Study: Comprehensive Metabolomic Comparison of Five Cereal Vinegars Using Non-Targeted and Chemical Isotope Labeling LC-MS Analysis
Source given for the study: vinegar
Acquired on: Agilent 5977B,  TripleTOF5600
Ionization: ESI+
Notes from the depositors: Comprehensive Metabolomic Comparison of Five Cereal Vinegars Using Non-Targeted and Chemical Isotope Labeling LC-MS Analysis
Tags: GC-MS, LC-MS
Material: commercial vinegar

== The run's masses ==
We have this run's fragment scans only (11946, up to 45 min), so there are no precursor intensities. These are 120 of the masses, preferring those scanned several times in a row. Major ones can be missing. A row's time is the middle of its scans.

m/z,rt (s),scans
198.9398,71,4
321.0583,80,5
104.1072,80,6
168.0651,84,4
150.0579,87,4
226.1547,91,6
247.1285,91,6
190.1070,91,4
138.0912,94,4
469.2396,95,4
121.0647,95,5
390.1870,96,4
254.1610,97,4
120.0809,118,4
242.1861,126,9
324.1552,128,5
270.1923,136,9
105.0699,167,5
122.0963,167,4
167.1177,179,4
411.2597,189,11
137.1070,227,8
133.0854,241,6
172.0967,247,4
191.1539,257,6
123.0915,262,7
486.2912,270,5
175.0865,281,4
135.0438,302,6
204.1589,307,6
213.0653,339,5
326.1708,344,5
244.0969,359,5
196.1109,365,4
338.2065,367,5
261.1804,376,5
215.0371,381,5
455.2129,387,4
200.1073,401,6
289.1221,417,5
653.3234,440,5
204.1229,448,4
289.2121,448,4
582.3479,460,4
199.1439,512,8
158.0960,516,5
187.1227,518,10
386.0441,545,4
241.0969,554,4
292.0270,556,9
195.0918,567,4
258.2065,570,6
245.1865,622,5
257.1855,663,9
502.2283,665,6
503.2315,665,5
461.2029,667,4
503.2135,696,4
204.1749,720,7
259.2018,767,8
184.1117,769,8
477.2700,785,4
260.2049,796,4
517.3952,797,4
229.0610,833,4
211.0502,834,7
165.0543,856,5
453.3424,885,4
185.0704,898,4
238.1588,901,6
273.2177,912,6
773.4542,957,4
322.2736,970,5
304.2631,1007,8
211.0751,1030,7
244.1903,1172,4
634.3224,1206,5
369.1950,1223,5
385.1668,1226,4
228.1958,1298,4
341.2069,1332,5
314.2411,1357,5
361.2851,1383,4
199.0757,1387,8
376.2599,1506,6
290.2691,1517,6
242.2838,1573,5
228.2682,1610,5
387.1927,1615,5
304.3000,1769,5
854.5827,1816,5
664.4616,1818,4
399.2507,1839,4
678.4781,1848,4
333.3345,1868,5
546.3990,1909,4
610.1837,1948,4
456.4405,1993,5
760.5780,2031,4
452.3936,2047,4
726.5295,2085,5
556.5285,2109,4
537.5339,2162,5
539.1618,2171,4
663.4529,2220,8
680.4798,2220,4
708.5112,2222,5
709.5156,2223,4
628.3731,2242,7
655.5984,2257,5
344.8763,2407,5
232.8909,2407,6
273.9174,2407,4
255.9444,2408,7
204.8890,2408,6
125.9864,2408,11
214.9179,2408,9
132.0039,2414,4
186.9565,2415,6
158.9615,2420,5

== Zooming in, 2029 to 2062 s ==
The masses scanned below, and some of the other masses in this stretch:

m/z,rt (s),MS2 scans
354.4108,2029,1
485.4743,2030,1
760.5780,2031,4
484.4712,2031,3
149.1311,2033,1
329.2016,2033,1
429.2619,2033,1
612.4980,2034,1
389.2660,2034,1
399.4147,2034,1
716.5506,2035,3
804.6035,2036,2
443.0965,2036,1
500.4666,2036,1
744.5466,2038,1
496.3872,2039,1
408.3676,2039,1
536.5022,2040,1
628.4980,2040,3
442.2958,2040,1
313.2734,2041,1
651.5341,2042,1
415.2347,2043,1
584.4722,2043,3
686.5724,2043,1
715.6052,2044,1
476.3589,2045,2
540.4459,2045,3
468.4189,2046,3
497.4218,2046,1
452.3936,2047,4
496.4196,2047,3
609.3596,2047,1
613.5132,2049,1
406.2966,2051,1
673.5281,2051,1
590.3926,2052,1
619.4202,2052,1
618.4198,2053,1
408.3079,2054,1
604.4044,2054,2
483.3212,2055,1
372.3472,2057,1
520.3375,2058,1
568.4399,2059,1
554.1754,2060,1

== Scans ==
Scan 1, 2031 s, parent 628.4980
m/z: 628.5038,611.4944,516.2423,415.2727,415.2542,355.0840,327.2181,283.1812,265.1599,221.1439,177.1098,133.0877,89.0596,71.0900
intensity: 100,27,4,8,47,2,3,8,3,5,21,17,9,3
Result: The ion is C32H70NO10+. This scan alone may not settle the call.

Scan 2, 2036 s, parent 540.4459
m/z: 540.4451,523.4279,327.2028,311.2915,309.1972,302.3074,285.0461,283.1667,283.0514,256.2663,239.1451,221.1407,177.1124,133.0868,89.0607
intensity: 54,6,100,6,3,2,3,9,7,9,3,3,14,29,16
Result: Likely formula C28H58O8 ([M+NH4]+, ion C28H62NO8+).
Peak assignments:
- 327.2028 C14H31O8+
- 540.4451 C28H62NO8+ (precursor)
Ranked candidates for C28H58O8 [M+NH4]+:
- CCCCCCCCCCCCCCOCCOCCOCCOCCOCCOCCOCCO (0.26)
- CCCCCCCCCCCCC(C)OCCOCCOCCOCCOCCOCCOCCO (in silico) (0.06)
- other (0.68)

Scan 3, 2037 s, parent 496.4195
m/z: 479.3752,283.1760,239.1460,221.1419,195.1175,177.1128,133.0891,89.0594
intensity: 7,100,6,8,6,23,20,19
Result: The ion is C26H58NO7+.
Peak assignments:
- 283.1760 C12H27O7+

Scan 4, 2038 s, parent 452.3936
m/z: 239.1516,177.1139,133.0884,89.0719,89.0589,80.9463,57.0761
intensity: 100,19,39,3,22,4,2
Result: The ion is C24H54NO6+.

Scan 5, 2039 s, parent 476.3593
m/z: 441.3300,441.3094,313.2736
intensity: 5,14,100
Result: Tentative composition C25H50NO7+.
Peak assignments:
- 313.2736 C19H37O3+

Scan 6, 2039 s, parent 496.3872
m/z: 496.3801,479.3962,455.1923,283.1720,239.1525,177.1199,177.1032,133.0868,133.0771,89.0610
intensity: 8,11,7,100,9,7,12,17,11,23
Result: Small ions: 133.0868 C6H13O3+, 89.0610 C4H9O2+. Often a marker: 133.0868 (polyethylene glycol unit), 89.0610 (polyethylene glycol unit); isomers are possible.

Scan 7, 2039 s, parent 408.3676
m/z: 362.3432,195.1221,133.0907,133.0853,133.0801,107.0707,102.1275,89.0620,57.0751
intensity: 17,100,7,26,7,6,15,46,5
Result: Tentative composition C22H50NO5+.
Peak assignments:
- 107.0707 C4H11O3+
- 195.1221 C8H19O5+
Ranked candidates for C22H46O5 [M+NH4]+:
- 2-[2-[2-(2-tetradecoxyethoxy)ethoxy]ethoxy]ethanol, CCCCCCCCCCCCCCOCCOCCOCCOCCO (0.10)
- CCCCCCCCCCCCC(C)OCCOCCOCCOCCO (in silico) (0.06)
- 2-[2-[2-(2-tetradecan-7-yloxyethoxy)ethoxy]ethoxy]ethanol, CCCCCCCC(CCCCCC)OCCOCCOCCOCCO (0.04)
- other (0.80)

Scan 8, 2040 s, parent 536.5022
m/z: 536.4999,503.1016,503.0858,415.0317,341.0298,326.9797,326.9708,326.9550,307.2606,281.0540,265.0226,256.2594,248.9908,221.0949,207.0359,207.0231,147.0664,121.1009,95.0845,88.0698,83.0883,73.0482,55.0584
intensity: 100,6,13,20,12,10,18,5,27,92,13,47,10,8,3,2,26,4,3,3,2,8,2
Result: Reads as siloxane background ion. This scan alone may not settle the call.

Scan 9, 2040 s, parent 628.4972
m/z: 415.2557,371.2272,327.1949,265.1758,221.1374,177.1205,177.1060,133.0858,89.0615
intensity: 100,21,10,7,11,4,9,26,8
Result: Likely formula C32H66O10 ([M+NH4]+, ion C32H70NO10+).
Peak assignments:
- 133.0858 C6H13O3+
- 221.1374 C10H21O5+
- 371.2272 C16H35O9+
- 415.2557 C18H39O10+
Ranked candidates for C32H66O10 [M+NH4]+:
- CCCCCCCCCCCCCCOCCOCCOCCOCCOCCOCCOCCOCCOCCO (0.39)
- CCCCCCCCCCCCC(C)OCCOCCOCCOCCOCCOCCOCCOCCOCCO (in silico) (0.04)
- other (0.57)

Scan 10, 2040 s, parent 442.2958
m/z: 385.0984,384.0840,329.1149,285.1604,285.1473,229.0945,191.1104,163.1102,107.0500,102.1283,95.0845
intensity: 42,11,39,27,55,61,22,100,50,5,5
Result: Small ions: 107.0500 C7H7O+, 102.1283 C6H16N+.

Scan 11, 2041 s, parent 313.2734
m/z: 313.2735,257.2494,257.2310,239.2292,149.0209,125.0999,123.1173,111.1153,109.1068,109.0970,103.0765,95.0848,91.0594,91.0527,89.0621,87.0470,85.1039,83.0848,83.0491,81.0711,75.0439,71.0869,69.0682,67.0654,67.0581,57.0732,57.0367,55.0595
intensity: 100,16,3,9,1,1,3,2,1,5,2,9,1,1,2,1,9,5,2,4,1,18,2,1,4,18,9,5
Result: Tentative composition C19H37O3+. Possibly formed in the source.

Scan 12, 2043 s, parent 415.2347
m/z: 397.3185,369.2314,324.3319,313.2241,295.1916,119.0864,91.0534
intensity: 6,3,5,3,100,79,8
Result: Candidate ion formulas, none certain: C22H31N4O4+, score 0.12. Small ions: 119.0864 C9H11+.

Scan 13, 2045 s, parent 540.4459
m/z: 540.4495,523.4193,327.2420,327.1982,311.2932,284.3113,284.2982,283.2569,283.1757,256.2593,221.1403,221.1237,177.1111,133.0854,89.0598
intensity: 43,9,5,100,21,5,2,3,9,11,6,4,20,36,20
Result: The ion is C28H62NO8+. This scan alone may not settle the call.

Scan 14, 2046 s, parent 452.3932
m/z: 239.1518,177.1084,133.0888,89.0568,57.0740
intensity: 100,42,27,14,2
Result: Tentative composition C24H54NO6+.

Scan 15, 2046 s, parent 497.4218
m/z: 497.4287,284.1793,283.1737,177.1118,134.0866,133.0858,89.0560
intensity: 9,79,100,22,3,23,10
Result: Tentative composition C26H58NO7+. What was isolated is the M+1 isotope of that ion.

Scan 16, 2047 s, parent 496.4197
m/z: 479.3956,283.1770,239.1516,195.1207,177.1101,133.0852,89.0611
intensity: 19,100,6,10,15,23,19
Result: Likely formula C26H54O7 ([M+NH4]+, ion C26H58NO7+). Likely class: Organooxygen compounds.
Peak assignments:
- 283.1770 C12H27O7+
- 479.3956 C26H55O7+ loss of NH3

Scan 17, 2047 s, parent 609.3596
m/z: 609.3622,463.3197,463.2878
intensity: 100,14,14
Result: Tentative composition C31H54NaO10+.
Peak assignments:
- 463.2878 C21H44NaO9+
- 609.3622 C31H54NaO10+ (precursor)

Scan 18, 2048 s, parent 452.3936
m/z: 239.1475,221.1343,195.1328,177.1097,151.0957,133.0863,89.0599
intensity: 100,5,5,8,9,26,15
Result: Tentative composition C24H54NO6+. This scan alone may not settle the call.

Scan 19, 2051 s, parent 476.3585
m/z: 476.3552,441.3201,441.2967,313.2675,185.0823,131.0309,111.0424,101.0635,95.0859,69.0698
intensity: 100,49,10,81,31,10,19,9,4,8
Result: Small ions: 95.0859 C7H11+, 69.0698 C5H9+.

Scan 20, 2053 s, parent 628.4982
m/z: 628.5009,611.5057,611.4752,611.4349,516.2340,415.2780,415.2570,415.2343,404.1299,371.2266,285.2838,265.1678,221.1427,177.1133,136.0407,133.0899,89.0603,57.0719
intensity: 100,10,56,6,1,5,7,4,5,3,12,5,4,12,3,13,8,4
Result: The ion is C32H70NO10+.
Peak assignments:
- 89.0603 C4H9O2+
- 177.1133 C8H17O4+
- 371.2266 C16H35O9+
- 415.2570 C18H39O10+
- 611.4752 C32H67O10+ loss of NH3
- 628.5009 C32H70NO10+ (precursor)

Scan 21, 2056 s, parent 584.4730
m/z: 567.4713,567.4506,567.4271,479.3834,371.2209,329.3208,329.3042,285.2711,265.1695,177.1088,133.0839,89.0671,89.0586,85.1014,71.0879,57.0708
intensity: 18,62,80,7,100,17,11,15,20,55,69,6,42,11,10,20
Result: Losses from the precursor: NH3 to 567.4506. Small ions: 85.1014 C6H13+, 57.0708 C4H9+.

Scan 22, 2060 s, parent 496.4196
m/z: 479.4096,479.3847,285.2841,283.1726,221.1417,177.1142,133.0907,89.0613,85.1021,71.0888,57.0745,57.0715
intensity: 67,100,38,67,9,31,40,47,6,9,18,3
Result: Tentative composition C26H58NO7+. This spectrum alone may not be enough to confirm it.

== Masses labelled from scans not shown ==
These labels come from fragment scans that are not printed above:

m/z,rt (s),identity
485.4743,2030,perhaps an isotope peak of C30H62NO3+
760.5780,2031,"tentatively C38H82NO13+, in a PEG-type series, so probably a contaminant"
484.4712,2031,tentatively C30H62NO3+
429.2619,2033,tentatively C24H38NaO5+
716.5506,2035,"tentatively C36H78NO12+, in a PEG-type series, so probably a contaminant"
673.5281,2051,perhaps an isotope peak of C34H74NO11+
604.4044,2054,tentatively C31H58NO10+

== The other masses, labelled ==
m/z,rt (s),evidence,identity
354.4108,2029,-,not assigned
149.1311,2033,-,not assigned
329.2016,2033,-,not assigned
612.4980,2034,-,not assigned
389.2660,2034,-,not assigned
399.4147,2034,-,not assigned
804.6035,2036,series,"probably a PEG-type polymer or detergent, one of a series 44.026 Da apart in neutral mass"
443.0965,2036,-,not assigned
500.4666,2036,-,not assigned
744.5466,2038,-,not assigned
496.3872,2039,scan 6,not assigned
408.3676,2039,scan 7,tentatively C22H50NO5+
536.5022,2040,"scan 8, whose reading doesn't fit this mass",not assigned
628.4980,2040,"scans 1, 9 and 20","probably C32H66O10 [M+NH4]+, in a PEG-type series, so probably a contaminant"
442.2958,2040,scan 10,not assigned
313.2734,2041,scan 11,tentatively C19H37O3+
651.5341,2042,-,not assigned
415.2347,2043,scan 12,not assigned
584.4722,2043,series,"probably a PEG-type polymer or detergent, one of a series 44.026 Da apart in neutral mass"
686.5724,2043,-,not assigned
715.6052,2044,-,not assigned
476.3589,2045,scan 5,tentatively C25H50NO7+
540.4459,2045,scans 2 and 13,"probably C28H58O8 [M+NH4]+, in a PEG-type series, so probably a contaminant"
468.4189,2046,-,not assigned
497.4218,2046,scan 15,perhaps an isotope peak of C26H58NO7+
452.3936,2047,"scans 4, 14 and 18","probably C24H54NO6+, in a PEG-type series, so probably a contaminant"
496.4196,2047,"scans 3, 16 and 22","probably C26H54O7 [M+NH4]+, in a PEG-type series, so probably a contaminant"
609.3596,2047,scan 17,tentatively C31H54NaO10+
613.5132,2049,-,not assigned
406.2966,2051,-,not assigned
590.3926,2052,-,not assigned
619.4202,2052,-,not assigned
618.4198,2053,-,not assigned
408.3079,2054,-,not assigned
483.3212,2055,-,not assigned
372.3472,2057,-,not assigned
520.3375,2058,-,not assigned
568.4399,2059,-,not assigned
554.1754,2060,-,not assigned